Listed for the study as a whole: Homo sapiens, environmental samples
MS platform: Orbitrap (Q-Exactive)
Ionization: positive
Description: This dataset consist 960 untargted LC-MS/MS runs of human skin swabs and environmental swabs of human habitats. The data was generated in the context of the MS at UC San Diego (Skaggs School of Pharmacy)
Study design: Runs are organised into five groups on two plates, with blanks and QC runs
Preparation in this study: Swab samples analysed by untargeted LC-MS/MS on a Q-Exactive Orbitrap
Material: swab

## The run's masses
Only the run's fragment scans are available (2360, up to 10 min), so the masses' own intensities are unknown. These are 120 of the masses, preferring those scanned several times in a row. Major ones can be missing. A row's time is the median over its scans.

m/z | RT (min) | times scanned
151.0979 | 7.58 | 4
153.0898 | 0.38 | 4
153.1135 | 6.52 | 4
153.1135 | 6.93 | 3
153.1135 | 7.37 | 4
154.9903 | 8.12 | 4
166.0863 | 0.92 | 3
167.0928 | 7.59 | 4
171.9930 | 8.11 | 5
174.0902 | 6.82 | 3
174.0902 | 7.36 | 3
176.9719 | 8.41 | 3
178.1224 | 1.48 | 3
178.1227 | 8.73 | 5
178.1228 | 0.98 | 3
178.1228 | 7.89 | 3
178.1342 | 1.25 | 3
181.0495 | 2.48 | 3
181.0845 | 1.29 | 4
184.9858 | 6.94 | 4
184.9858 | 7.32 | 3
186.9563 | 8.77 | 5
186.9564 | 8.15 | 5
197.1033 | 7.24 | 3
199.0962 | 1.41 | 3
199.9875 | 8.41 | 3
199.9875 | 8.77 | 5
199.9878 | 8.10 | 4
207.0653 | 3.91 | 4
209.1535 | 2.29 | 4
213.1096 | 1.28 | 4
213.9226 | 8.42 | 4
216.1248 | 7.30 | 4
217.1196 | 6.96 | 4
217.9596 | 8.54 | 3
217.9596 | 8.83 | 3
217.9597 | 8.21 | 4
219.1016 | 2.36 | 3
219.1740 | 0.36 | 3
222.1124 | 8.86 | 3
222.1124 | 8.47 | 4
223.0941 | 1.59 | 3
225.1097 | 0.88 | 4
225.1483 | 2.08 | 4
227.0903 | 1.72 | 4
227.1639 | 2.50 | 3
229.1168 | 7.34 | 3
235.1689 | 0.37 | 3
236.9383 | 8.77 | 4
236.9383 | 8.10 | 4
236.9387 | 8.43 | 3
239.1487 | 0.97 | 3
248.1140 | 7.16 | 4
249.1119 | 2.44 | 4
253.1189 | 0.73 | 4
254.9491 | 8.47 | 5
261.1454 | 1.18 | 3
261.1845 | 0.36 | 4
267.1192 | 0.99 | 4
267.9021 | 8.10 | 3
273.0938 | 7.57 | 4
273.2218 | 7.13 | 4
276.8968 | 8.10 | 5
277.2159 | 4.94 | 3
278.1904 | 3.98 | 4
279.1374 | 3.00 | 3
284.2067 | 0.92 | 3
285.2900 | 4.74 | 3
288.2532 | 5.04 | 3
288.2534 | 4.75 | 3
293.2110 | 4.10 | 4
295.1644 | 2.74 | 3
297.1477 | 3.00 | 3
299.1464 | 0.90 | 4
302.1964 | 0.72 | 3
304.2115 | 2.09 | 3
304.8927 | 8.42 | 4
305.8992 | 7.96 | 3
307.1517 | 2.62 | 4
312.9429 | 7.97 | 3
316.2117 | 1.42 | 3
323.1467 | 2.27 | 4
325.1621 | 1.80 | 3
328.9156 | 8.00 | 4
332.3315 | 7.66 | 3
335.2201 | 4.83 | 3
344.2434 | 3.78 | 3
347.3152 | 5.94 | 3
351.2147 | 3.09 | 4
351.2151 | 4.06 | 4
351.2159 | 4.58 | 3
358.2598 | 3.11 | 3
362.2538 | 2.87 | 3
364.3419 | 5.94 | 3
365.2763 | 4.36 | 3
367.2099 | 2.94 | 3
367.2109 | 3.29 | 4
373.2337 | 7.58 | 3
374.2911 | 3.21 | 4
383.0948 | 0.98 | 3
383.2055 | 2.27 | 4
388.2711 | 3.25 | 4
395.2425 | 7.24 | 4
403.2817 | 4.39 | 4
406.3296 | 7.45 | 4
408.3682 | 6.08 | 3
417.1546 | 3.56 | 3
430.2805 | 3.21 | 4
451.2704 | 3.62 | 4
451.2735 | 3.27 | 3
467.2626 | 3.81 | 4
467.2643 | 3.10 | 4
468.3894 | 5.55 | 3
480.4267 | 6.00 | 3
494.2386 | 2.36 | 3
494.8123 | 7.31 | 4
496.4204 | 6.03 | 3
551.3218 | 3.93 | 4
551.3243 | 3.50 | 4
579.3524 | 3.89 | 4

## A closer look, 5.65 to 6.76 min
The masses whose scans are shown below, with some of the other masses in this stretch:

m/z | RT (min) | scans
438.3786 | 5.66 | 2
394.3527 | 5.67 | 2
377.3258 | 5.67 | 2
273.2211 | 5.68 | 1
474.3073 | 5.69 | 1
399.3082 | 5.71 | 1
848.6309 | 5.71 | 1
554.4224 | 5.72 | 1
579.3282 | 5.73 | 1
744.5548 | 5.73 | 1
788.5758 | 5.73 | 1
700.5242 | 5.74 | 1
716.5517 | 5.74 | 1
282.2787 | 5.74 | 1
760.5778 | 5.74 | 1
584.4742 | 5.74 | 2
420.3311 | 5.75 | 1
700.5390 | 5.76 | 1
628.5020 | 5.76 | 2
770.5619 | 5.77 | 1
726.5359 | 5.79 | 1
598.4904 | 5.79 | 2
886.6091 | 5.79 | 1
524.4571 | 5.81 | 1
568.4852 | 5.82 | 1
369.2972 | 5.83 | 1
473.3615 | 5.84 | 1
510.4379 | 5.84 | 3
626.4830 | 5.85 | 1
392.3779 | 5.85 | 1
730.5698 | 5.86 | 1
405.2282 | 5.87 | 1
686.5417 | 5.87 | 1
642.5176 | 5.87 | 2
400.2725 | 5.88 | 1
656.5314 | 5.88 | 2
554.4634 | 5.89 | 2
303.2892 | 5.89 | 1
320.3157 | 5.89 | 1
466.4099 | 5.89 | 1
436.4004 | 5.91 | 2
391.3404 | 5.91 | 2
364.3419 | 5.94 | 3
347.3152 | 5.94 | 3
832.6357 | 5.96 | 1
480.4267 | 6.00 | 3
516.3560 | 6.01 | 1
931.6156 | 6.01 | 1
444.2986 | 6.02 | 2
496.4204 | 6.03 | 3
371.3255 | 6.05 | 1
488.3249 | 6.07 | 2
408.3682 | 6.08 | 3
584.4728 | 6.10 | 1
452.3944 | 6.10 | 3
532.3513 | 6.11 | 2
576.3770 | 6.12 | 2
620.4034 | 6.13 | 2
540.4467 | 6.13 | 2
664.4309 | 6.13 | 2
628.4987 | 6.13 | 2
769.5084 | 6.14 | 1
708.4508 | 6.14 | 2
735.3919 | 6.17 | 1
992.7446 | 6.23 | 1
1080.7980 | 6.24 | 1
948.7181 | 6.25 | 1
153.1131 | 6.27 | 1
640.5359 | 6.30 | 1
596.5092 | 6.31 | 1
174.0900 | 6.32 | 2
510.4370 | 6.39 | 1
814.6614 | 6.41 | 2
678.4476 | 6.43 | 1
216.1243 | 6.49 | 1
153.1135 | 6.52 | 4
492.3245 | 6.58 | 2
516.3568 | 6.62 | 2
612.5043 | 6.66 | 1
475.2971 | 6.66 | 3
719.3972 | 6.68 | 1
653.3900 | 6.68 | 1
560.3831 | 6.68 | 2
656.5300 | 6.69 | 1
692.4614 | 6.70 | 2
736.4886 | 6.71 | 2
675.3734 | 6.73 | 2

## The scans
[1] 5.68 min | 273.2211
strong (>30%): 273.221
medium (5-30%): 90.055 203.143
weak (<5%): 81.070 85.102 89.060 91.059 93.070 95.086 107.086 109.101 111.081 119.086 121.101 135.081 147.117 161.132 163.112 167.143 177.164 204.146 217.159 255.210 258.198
C19H29O+; most likely C19H28O as [M+H]+. No structure assigned.

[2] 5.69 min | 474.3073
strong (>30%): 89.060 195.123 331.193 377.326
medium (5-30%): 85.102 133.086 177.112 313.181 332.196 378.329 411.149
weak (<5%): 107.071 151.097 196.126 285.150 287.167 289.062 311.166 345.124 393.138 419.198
Best ion formula, uncertain: C21H48NO8S+. This scan alone may not settle the call. Confidence 0.66.
Peaks:
- m/z 85.102 C6H13+
- m/z 89.060 C4H9O2+
- m/z 107.071 C4H11O3+
- m/z 133.086 C6H13O3+
- m/z 151.097 C6H15O4+
- m/z 177.112 C8H17O4+
- m/z 195.123 C8H19O5+
- m/z 377.326 C21H45O5+
Chance of each structure for C21H44O8S [M+NH4]+:
- CCCCCCCCCCCCCOCCOCCOCCOCCOS(=O)(=O)O 27%
- something else 73%

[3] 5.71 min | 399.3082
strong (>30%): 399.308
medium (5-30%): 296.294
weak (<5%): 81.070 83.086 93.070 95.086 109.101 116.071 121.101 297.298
Best ion formula, uncertain: C21H44NaO5+.

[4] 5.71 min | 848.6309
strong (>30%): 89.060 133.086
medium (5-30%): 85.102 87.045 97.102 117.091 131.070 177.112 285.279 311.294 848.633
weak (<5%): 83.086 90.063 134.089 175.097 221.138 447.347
C42H90NO15+; most likely C42H86O15 as [M+NH4]+. No structure assigned. Confidence 0.78. Class: Organooxygen compounds.
Peaks:
- m/z 85.102 C6H13+
- m/z 87.045 C4H7O2+
- m/z 89.060 C4H9O2+
- m/z 97.102 C7H13+
- m/z 117.091 C6H13O2+
- m/z 131.070 C6H11O3+
- m/z 133.086 C6H13O3+
- m/z 177.112 C8H17O4+
- m/z 221.138 C10H21O5+
- m/z 285.279 C18H37O2+
- m/z 311.294 C20H39O2+
- m/z 848.633 C42H90NO15+ precursor
Chance of each structure for C42H86O15 [M+NH4]+:
- CCCCCCCCCCCCCCOCCOCCOCCOCCOCCOCCOCCOCCOCCOCCOCCOCCOCCOCCO 47%
- something else 53%

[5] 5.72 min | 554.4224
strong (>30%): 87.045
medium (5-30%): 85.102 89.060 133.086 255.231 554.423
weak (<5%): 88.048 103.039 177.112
C28H60NO9+; most likely C28H56O9 as [M+NH4]+. No structure assigned. Confidence 0.96. Class: Carboxylic acids and derivatives.
Peaks:
- m/z 85.102 C6H13+
- m/z 87.045 C4H7O2+
- m/z 89.060 C4H9O2+
- m/z 103.039 C4H7O3+
- m/z 133.086 C6H13O3+
- m/z 255.231 C16H31O2+
- m/z 554.423 C28H60NO9+ precursor
Chance of each structure for C28H56O9 [M+NH4]+:
- CCCCCCCCCCCCOCCOCCOCCOCCOCCOCCOCCOC(C)=O 51%
- something else 49%

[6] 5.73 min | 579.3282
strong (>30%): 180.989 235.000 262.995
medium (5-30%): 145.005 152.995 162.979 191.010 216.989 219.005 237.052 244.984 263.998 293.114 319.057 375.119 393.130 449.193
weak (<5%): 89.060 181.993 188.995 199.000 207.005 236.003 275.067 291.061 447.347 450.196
Best ion formula, uncertain: C28H52O10P+. Confidence 0.67.
Peaks:
- m/z 145.005 C5H6O3P+
- m/z 152.995 C3H6O5P+
- m/z 162.979 C4H4O5P+
- m/z 180.989 C4H6O6P+
- m/z 191.010 C6H8O5P+
- m/z 199.000 C4H8O7P+
- m/z 207.005 C6H8O6P+
- m/z 216.989 C7H6O6P+
- m/z 219.005 C7H8O6P+
- m/z 235.000 C7H8O7P+
- m/z 237.052 C8H14O6P+
- m/z 244.984 C8H6O7P+
- m/z 262.995 C8H8O8P+
- m/z 293.114 C12H22O6P+
- m/z 393.130 C16H26O9P+
- m/z 449.193 C20H34O9P+

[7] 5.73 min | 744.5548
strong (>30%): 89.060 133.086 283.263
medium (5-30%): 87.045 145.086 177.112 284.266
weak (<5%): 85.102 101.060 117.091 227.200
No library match. No formula scored well. Fragments with one fitting formula: 133.086 C6H13O3+, 89.060 C4H9O2+, 87.045 C4H7O2+. Often a marker: 133.086 (polyethylene glycol unit), 89.060 (polyethylene glycol unit); isomers are possible.

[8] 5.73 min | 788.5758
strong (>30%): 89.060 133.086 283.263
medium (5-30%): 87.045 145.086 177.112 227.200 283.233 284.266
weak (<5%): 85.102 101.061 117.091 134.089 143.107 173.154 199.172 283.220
Best ion formula, uncertain: C39H82NO14+. This scan alone may not settle the call. Confidence 0.55.
Peaks:
- m/z 85.102 C6H13+
- m/z 87.045 C4H7O2+
- m/z 89.060 C4H9O2+
- m/z 117.091 C6H13O2+
- m/z 133.086 C6H13O3+
- m/z 145.086 C7H13O3+
- m/z 177.112 C8H17O4+
- m/z 227.200 C14H27O2+
- m/z 283.263 C18H35O2+
Chance of each structure for C39H78O14 [M+NH4]+:
- CCCCCCCCCCCCCCC(=O)OCCOCCOCCOCCOCCOCCOCCOCCOCCOCCOCCOCCO 20%
- something else 80%

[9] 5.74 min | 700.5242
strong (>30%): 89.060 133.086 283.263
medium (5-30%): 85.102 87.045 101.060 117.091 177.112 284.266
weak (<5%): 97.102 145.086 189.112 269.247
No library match. No formula scored well. Fragments with one fitting formula: 133.086 C6H13O3+, 117.091 C6H13O2+, 101.060 C5H9O2+, 89.060 C4H9O2+, 87.045 C4H7O2+, 85.102 C6H13+. Often a marker: 133.086 (polyethylene glycol unit), 89.060 (polyethylene glycol unit); isomers are possible.

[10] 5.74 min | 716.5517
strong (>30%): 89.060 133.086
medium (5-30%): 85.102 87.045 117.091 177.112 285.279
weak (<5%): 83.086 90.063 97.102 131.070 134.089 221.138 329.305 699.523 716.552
[M+NH4]+ of C36H74O12; a weak lead is CCCCCCCCCCCCCCOCCOCCOCCOCCOCCOCCOCCOCCOCCOCCOCCO or something close to it. Confidence 0.69.
Peaks:
- m/z 85.102 C6H13+
- m/z 87.045 C4H7O2+
- m/z 89.060 C4H9O2+
- m/z 97.102 C7H13+
- m/z 117.091 C6H13O2+
- m/z 133.086 C6H13O3+
- m/z 177.112 C8H17O4+
- m/z 221.138 C10H21O5+
- m/z 285.279 C18H37O2+
- m/z 716.552 C36H78NO12+ precursor

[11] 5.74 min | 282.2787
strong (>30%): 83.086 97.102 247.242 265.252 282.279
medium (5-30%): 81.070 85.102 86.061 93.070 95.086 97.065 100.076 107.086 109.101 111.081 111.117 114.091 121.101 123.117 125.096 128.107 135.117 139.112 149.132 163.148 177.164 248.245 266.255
Tentatively the lipid FA 18:1 amide (C18H35NO, [M+H]+). Confidence 0.64.
Peaks:
- m/z 81.070 C6H9+
- m/z 83.086 C6H11+
- m/z 85.102 C6H13+
- m/z 86.061 C4H8NO+
- m/z 93.070 C7H9+
- m/z 95.086 C7H11+
- m/z 97.065 C6H9O+
- m/z 97.102 C7H13+
- m/z 100.076 C5H10NO+
- m/z 107.086 C8H11+
- m/z 109.101 C8H13+
- m/z 111.081 C7H11O+
- m/z 111.117 C8H15+
- m/z 114.091 C6H12NO+
- m/z 121.101 C9H13+
- m/z 123.117 C9H15+
- m/z 125.096 C8H13O+
- m/z 128.107 C7H14NO+
- m/z 135.117 C10H15+
- m/z 139.112 C9H15O+
- m/z 149.132 C11H17+
- m/z 247.242 C18H31+
- m/z 265.252 C18H33O+
- m/z 282.279 C18H36NO+ precursor

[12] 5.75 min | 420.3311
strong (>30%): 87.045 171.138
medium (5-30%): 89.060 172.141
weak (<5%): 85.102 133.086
C22H46NO6+; most likely C22H42O6 as [M+NH4]+. No structure assigned. This scan alone may not settle the call. Confidence 0.79.
Peaks:
- m/z 87.045 C4H7O2+
- m/z 171.138 C10H19O2+
Chance of each structure for C22H42O6 [M+NH4]+:
- 2-[2-(2-octanoyloxyethoxy)ethoxy]ethyl octanoate, CCCCCCCC(=O)OCCOCCOCCOC(=O)CCCCCCC 15%
- Triethylene glycol bis(2-ethylhexanoate), CCCCC(CC)C(=O)OCCOCCOCCOC(=O)C(CC)CCCC 4%
- Span 40, CCCCCCCCCCCCCCCC(=O)OCC(O)C1OCC(O)C1O 4%
- something else 77%

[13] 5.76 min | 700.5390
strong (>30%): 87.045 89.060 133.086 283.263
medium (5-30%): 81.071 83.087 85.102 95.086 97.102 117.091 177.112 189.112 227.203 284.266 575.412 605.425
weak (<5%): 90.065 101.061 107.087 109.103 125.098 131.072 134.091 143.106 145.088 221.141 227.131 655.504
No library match. No formula scored well. Fragments with one fitting formula: 133.086 C6H13O3+, 117.091 C6H13O2+, 97.102 C7H13+, 95.086 C7H11+, 89.060 C4H9O2+, 87.045 C4H7O2+, 85.102 C6H13+, 81.071 C6H9+. Often a marker: 133.086 (polyethylene glycol unit), 89.060 (polyethylene glycol unit); isomers are possible.

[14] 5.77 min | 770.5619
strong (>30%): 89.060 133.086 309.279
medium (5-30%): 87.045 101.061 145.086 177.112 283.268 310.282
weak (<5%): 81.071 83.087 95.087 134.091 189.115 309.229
Best ion formula, uncertain: C39H80NO13+. Confidence 0.51.
Peaks:
- m/z 87.045 C4H7O2+
- m/z 89.060 C4H9O2+
- m/z 133.086 C6H13O3+
- m/z 145.086 C7H13O3+
- m/z 177.112 C8H17O4+
- m/z 309.279 C20H37O2+

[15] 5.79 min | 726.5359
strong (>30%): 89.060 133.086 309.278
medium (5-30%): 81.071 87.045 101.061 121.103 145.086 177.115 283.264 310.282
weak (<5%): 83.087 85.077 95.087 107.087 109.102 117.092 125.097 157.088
Best ion formula, uncertain: C37H76NO12+. Confidence 0.51.
Peaks:
- m/z 89.060 C4H9O2+
- m/z 133.086 C6H13O3+
- m/z 145.086 C7H13O3+
- m/z 283.264 C18H35O2+
- m/z 309.278 C20H37O2+

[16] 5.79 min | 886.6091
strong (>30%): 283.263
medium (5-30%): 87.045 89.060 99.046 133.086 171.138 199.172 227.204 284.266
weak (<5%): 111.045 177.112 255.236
Best ion formula, uncertain: C42H89NNaO16+. Another ion of the same compound would help confirm this. Confidence 0.61.
Peaks:
- m/z 87.045 C4H7O2+
- m/z 89.060 C4H9O2+
- m/z 133.086 C6H13O3+
- m/z 171.138 C10H19O2+
- m/z 177.112 C8H17O4+
- m/z 283.263 C18H35O2+

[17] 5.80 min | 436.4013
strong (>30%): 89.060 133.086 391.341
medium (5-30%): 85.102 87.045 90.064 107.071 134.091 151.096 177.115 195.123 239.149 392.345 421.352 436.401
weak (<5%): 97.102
[M+NH4]+ of C24H50O5; a weak lead is 2-[2-[2-(2-hexadecoxyethoxy)ethoxy]ethoxy]ethanol, CCCCCCCCCCCCCCCCOCCOCCOCCOCCO or something close to it. Confidence 0.51.
Peaks:
- m/z 85.102 C6H13+
- m/z 87.045 C4H7O2+
- m/z 107.071 C4H11O3+
- m/z 151.096 C6H15O4+
- m/z 195.123 C8H19O5+
- m/z 391.341 C22H47O5+
- m/z 436.401 C24H54NO5+ precursor

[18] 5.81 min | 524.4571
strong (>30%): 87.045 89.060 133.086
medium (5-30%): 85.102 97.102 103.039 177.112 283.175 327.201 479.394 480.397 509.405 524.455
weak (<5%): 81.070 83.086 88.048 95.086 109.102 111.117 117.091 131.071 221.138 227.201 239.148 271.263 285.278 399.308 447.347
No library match. No formula scored well. Fragments with one fitting formula: 133.086 C6H13O3+, 103.039 C4H7O3+, 97.102 C7H13+, 89.060 C4H9O2+, 87.045 C4H7O2+, 85.102 C6H13+. Often a marker: 133.086 (polyethylene glycol unit), 89.060 (polyethylene glycol unit); isomers are possible.

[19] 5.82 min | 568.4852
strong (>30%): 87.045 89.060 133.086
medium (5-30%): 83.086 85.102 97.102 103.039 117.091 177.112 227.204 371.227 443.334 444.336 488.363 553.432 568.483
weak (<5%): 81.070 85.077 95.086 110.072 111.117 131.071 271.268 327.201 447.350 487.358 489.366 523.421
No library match. No formula scored well. Fragments with one fitting formula: 133.086 C6H13O3+, 117.091 C6H13O2+, 103.039 C4H7O3+, 97.102 C7H13+, 89.060 C4H9O2+, 87.045 C4H7O2+, 85.102 C6H13+, 83.086 C6H11+. Often a marker: 133.086 (polyethylene glycol unit), 89.060 (polyethylene glycol unit); isomers are possible.

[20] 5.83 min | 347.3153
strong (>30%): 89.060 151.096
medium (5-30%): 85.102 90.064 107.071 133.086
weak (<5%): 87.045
Likely 2-[2-(2-tetradecoxyethoxy)ethoxy]ethanol, CCCCCCCCCCCCCCOCCOCCOCCO or a close isomer (C20H42O4, [M+H]+). Confidence 0.72. Class: Organooxygen compounds.
Peaks:
- m/z 85.102 C6H13+
- m/z 107.071 C4H11O3+
- m/z 151.096 C6H15O4+

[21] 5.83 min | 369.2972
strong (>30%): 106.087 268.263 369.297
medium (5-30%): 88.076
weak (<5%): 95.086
Ion formula C20H42NaO4+; adduct and structure open. Another ion of the same compound would help confirm this.

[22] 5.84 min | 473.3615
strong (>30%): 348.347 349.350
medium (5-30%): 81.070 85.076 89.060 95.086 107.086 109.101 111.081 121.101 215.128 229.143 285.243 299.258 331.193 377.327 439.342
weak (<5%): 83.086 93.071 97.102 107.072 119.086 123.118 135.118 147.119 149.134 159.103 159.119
Ion formula C30H49O4+; adduct and structure open. Some main peaks are unassigned, so the spectrum may be mixed.

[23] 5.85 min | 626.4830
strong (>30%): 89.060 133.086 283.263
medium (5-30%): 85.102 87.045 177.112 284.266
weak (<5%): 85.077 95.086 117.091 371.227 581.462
Likely CCCCCCCCCCCCCCCC(=O)OCCOCCOCCOCCOCCOCCOCCOCCO or a close isomer (C32H64O10, [M+NH4]+). Confidence 0.76. Class: Fatty Acyls.
Peaks:
- m/z 85.102 C6H13+
- m/z 87.045 C4H7O2+
- m/z 89.060 C4H9O2+
- m/z 117.091 C6H13O2+
- m/z 133.086 C6H13O3+
- m/z 177.112 C8H17O4+
- m/z 283.263 C18H35O2+

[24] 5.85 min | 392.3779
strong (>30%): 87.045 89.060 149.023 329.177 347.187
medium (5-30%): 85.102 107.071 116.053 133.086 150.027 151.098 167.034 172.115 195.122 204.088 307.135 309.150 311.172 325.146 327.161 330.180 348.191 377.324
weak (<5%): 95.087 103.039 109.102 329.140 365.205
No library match. No formula scored well. Fragments with one fitting formula: 133.086 C6H13O3+, 107.071 C4H11O3+, 89.060 C4H9O2+, 87.045 C4H7O2+, 85.102 C6H13+. Often a marker: 133.086 (polyethylene glycol unit), 89.060 (polyethylene glycol unit); isomers are possible.

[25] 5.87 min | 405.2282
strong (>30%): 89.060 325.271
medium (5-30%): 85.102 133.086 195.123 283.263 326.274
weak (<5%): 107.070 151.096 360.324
C18H38NaO6S+; most likely C18H38O6S as [M+Na]+. No structure assigned. Confidence 0.97. Class: Organic sulfuric acids and derivatives.
Peaks:
- m/z 85.102 C6H13+
- m/z 89.060 C4H9O2+
- m/z 133.086 C6H13O3+
- m/z 151.096 C6H15O4+
- m/z 195.123 C8H19O5+
- m/z 325.271 C18H38NaO3+
Chance of each structure for C18H38O6S [M+Na]+:
- 2-(2-tetradecoxyethoxy)ethyl hydrogen sulfate, CCCCCCCCCCCCCCOCCOCCOS(=O)(=O)O 18%
- CCCCCCCCCCCCCCCOCC(O)COS(=O)(=O)O (in silico) 4%
- something else 78%

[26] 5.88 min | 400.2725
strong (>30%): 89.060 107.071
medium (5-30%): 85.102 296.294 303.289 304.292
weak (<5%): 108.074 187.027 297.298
Elutes with scan 25, and the two masses fit one molecule, C18H38O6S, as [M+Na]+ there and [M+NH4]+ here. [M+NH4]+ of C18H38O6S; a weak lead is 2-(2-tetradecoxyethoxy)ethyl hydrogen sulfate, CCCCCCCCCCCCCCOCCOCCOS(=O)(=O)O or something close to it. Confidence 0.61. Class: Organic sulfuric acids and derivatives.
Peaks:
- m/z 85.102 C6H13+
- m/z 89.060 C4H9O2+
- m/z 107.071 C4H11O3+
- m/z 303.289 C18H39O3+

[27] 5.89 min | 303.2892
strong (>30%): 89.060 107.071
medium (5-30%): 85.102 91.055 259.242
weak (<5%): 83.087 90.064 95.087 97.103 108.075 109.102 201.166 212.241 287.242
[M+H]+ of C18H38O3; a weak lead is 2-(2-tetradecoxyethoxy)ethanol, CCCCCCCCCCCCCCOCCOCCO or something close to it. Confidence 0.51.
Peaks:
- m/z 85.102 C6H13+
- m/z 107.071 C4H11O3+

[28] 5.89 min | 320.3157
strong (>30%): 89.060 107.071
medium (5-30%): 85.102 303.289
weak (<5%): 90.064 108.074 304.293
Elutes with scan 27, and the two masses fit one molecule, C18H38O3, as [M+H]+ there and [M+NH4]+ here. The ion is then C18H42NO3+.
Peaks:
- m/z 85.102 C6H13+
- m/z 107.071 C4H11O3+
- m/z 303.289 C18H39O3+
Chance of each structure for C18H38O3 [M+NH4]+:
- 2-(2-tetradecoxyethoxy)ethanol, CCCCCCCCCCCCCCOCCOCCO 25%
- CC(C)CCCCCCCCCCCOCCOCCO (in silico) 4%
- something else 71%

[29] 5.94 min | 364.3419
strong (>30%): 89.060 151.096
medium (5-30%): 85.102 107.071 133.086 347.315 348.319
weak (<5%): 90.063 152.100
Comes out with scan 20, and the two masses fit one molecule, C20H42O4, as [M+H]+ there and [M+NH4]+ here. [M+NH4]+ of C20H42O4; a weak lead is 2-[2-(2-tetradecoxyethoxy)ethoxy]ethanol, CCCCCCCCCCCCCCOCCOCCOCCO or something close to it. Confidence 0.61.
Peaks:
- m/z 85.102 C6H13+
- m/z 107.071 C4H11O3+
- m/z 151.096 C6H15O4+
- m/z 347.315 C20H43O4+

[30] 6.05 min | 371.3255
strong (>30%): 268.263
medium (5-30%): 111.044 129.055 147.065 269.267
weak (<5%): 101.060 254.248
Best ion formula, uncertain: C21H43N2O3+. Confidence 0.77.
Peaks:
- m/z 101.060 C5H9O2+
- m/z 111.044 C6H7O2+
- m/z 129.055 C6H9O3+
- m/z 268.263 C17H34NO+

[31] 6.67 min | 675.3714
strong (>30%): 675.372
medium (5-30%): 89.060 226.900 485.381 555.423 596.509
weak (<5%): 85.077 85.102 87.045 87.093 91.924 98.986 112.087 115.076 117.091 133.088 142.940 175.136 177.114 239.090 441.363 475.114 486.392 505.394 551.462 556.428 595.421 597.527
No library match. No formula scored well. Fragments with one fitting formula: 117.091 C6H13O2+, 112.087 C5H10N3+, 89.060 C4H9O2+. Often a marker: 89.060 (polyethylene glycol unit); isomers are possible.

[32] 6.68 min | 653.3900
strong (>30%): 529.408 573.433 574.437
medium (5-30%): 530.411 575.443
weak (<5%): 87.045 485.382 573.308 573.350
Likely CCCCCCCCCCCCCCCCOCCOCCOCCOCCOCCOCCOCCOS(=O)(=O)O or a close isomer (C30H62O11S, [M+Na]+). Confidence 0.72.
Peaks:
- m/z 529.408 C28H58NaO7+
- m/z 573.433 C30H62NaO8+

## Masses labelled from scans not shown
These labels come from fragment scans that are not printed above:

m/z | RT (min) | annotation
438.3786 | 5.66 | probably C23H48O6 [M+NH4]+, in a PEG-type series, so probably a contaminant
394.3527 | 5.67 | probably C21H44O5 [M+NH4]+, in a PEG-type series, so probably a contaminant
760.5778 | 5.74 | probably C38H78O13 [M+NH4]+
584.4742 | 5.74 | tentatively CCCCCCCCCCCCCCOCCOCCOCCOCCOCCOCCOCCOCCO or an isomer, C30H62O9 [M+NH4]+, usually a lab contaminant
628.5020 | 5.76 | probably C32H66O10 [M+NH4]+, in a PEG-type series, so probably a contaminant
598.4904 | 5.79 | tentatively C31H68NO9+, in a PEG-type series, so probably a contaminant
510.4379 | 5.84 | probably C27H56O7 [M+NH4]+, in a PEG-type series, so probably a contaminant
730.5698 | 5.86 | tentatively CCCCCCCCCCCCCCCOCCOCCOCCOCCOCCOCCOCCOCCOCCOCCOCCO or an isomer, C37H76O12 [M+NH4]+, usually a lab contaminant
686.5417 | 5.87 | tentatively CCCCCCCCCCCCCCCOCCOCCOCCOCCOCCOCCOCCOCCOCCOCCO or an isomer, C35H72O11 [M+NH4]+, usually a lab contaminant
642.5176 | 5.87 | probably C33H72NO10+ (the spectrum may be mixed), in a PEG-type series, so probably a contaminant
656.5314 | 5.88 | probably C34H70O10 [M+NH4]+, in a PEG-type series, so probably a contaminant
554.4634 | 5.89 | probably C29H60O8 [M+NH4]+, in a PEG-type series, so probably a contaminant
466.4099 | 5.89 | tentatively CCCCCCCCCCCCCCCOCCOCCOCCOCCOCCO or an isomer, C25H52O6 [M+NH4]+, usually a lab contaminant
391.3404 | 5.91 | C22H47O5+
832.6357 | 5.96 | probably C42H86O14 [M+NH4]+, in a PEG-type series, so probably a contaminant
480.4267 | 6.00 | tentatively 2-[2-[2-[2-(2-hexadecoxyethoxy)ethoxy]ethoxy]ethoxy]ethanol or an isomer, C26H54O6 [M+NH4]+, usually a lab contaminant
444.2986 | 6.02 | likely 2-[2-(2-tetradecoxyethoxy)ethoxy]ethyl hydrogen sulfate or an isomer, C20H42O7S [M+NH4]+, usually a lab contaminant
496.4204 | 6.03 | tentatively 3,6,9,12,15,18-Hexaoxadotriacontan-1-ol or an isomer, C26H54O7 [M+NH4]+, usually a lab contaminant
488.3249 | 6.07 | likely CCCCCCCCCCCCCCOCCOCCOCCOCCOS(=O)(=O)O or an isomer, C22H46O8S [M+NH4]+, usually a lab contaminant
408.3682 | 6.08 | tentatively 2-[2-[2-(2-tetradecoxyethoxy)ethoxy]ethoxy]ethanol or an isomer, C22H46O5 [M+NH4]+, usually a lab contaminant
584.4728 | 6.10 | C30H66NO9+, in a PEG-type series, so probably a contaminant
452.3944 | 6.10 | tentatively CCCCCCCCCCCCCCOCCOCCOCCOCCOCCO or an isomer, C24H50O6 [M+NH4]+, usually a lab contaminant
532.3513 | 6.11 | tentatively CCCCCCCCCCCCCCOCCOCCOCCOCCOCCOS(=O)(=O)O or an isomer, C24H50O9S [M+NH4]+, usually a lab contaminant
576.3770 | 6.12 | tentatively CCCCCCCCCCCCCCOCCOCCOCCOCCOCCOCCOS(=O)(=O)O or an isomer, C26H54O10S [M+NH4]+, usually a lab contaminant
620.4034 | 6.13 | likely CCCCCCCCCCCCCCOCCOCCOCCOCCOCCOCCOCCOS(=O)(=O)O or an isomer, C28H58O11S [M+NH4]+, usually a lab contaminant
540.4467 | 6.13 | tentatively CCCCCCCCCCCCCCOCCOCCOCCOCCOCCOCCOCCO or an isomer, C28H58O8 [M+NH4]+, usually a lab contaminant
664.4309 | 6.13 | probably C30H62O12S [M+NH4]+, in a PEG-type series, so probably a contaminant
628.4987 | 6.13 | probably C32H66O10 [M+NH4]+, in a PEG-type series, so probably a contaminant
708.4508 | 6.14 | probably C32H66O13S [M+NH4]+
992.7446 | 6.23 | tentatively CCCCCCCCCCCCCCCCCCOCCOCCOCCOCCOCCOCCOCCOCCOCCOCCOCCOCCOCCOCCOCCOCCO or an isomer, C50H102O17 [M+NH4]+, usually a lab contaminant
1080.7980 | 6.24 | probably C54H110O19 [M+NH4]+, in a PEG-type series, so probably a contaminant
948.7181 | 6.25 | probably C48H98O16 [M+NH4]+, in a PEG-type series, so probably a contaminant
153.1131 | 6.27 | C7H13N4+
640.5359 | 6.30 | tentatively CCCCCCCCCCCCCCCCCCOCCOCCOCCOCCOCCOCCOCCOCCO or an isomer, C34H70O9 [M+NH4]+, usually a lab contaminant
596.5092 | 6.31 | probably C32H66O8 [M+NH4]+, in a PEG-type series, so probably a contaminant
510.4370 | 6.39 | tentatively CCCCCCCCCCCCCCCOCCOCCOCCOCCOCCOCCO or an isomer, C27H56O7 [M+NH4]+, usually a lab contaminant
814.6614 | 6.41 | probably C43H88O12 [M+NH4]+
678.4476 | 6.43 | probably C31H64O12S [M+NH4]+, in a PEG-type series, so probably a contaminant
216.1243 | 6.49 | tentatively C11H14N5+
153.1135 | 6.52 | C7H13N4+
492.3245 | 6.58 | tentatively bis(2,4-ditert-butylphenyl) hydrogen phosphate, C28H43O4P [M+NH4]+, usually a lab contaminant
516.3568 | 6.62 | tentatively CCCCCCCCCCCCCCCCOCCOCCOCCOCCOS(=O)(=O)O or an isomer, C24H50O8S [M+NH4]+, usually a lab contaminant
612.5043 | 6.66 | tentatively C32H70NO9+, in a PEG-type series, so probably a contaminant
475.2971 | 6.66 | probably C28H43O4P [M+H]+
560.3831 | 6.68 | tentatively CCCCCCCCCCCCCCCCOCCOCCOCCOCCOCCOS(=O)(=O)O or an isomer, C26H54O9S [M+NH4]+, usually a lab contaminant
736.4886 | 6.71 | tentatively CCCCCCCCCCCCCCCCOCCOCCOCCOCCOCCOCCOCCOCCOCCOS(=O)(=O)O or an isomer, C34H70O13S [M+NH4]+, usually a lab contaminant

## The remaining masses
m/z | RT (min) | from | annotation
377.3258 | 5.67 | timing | probably [M+H]+ of the molecule that gives 394.3527 (C21H44O5), in a PEG-type series, so probably a contaminant
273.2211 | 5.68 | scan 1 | probably C19H28O [M+H]+
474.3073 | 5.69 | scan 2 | tentatively C21H48NO8S+
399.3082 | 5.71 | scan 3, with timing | probably [M+Na]+ of the molecule that gives 394.3527 (C21H44O5), in a PEG-type series, so probably a contaminant
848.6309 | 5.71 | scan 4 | probably C42H86O15 [M+NH4]+
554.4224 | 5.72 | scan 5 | probably C28H56O9 [M+NH4]+
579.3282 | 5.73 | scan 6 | tentatively C28H52O10P+
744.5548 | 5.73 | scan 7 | no label
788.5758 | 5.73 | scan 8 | tentatively C39H82NO14+
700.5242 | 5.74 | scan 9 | no label
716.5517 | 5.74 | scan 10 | tentatively CCCCCCCCCCCCCCOCCOCCOCCOCCOCCOCCOCCOCCOCCOCCOCCO or an isomer, C36H74O12 [M+NH4]+, usually a lab contaminant
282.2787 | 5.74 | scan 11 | tentatively FA 18:1 amide, C18H35NO [M+H]+, usually a lab contaminant
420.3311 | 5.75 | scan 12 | probably C22H42O6 [M+NH4]+
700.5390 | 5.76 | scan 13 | no label
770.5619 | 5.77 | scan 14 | tentatively C39H80NO13+
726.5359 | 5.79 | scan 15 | tentatively C37H76NO12+
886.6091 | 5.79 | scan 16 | tentatively C42H89NNaO16+
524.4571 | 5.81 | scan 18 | no label
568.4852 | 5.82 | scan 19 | no label
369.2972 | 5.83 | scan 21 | probably C20H42NaO4+
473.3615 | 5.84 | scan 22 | probably C30H49O4+ (the spectrum may be mixed)
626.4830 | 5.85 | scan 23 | likely CCCCCCCCCCCCCCCC(=O)OCCOCCOCCOCCOCCOCCOCCOCCO or an isomer, C32H64O10 [M+NH4]+, usually a lab contaminant
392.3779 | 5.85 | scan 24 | no label
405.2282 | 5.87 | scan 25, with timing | probably [M+Na]+ of the molecule that gives 400.2725 (C18H38O6S), usually a lab contaminant
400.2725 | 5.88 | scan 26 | tentatively 2-(2-tetradecoxyethoxy)ethyl hydrogen sulfate or an isomer, C18H38O6S [M+NH4]+, usually a lab contaminant
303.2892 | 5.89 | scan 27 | tentatively 2-(2-tetradecoxyethoxy)ethanol or an isomer, C18H38O3 [M+H]+, usually a lab contaminant
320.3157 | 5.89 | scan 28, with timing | probably [M+NH4]+ of the molecule that gives 303.2892 (tentatively 2-(2-tetradecoxyethoxy)ethanol or an isomer), usually a lab contaminant
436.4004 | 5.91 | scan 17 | tentatively 2-[2-[2-(2-hexadecoxyethoxy)ethoxy]ethoxy]ethanol or an isomer, C24H50O5 [M+NH4]+, usually a lab contaminant
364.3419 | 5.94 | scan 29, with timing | probably [M+NH4]+ of the molecule that gives 347.3152 (likely 2-[2-(2-tetradecoxyethoxy)ethoxy]ethanol or an isomer), usually a lab contaminant
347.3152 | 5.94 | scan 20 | likely 2-[2-(2-tetradecoxyethoxy)ethoxy]ethanol or an isomer, C20H42O4 [M+H]+, usually a lab contaminant
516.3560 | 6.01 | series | probably an ethoxylated polymer, one of a series 44.026 Da apart in neutral mass
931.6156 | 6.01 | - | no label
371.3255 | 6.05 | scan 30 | tentatively C21H43N2O3+
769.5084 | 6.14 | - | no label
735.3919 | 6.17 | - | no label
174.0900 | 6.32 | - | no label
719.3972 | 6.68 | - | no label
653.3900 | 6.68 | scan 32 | likely CCCCCCCCCCCCCCCCOCCOCCOCCOCCOCCOCCOCCOS(=O)(=O)O or an isomer, C30H62O11S [M+Na]+, usually a lab contaminant
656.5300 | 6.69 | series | probably an ethoxylated polymer, one of a series 44.026 Da apart in neutral mass
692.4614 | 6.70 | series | probably an ethoxylated polymer, one of a series 44.026 Da apart in neutral mass
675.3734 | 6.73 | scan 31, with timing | probably [M+2Na-H]+ of the molecule that gives 653.3900 (C30H62O11S), usually a lab contaminant

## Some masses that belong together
- At 5.67 min, 3 masses probably come from one molecule, C21H44O5, in a PEG-type series, so probably a contaminant: 394.3527 [M+NH4]+, 377.3258 [M+H]+ and 399.3082 [M+Na]+.
- At 5.88 min, 2 masses probably come from one molecule, tentatively 2-(2-tetradecoxyethoxy)ethyl hydrogen sulfate or an isomer (C18H38O6S), usually a lab contaminant: 400.2725 [M+NH4]+ and 405.2282 [M+Na]+.
- At 5.89 min, 2 masses probably come from one molecule, tentatively 2-(2-tetradecoxyethoxy)ethanol or an isomer (C18H38O3), usually a lab contaminant: 303.2892 [M+H]+ and 320.3157 [M+NH4]+.
- At 5.94 min, 2 masses probably come from one molecule, likely 2-[2-(2-tetradecoxyethoxy)ethoxy]ethanol or an isomer (C20H42O4), usually a lab contaminant: 347.3152 [M+H]+ and 364.3419 [M+NH4]+.
- At 6.68 min, 2 masses probably come from one molecule, likely CCCCCCCCCCCCCCCCOCCOCCOCCOCCOCCOCCOCCOS(=O)(=O)O or an isomer (C30H62O11S), usually a lab contaminant: 653.3900 [M+Na]+ and 675.3734 [M+2Na-H]+.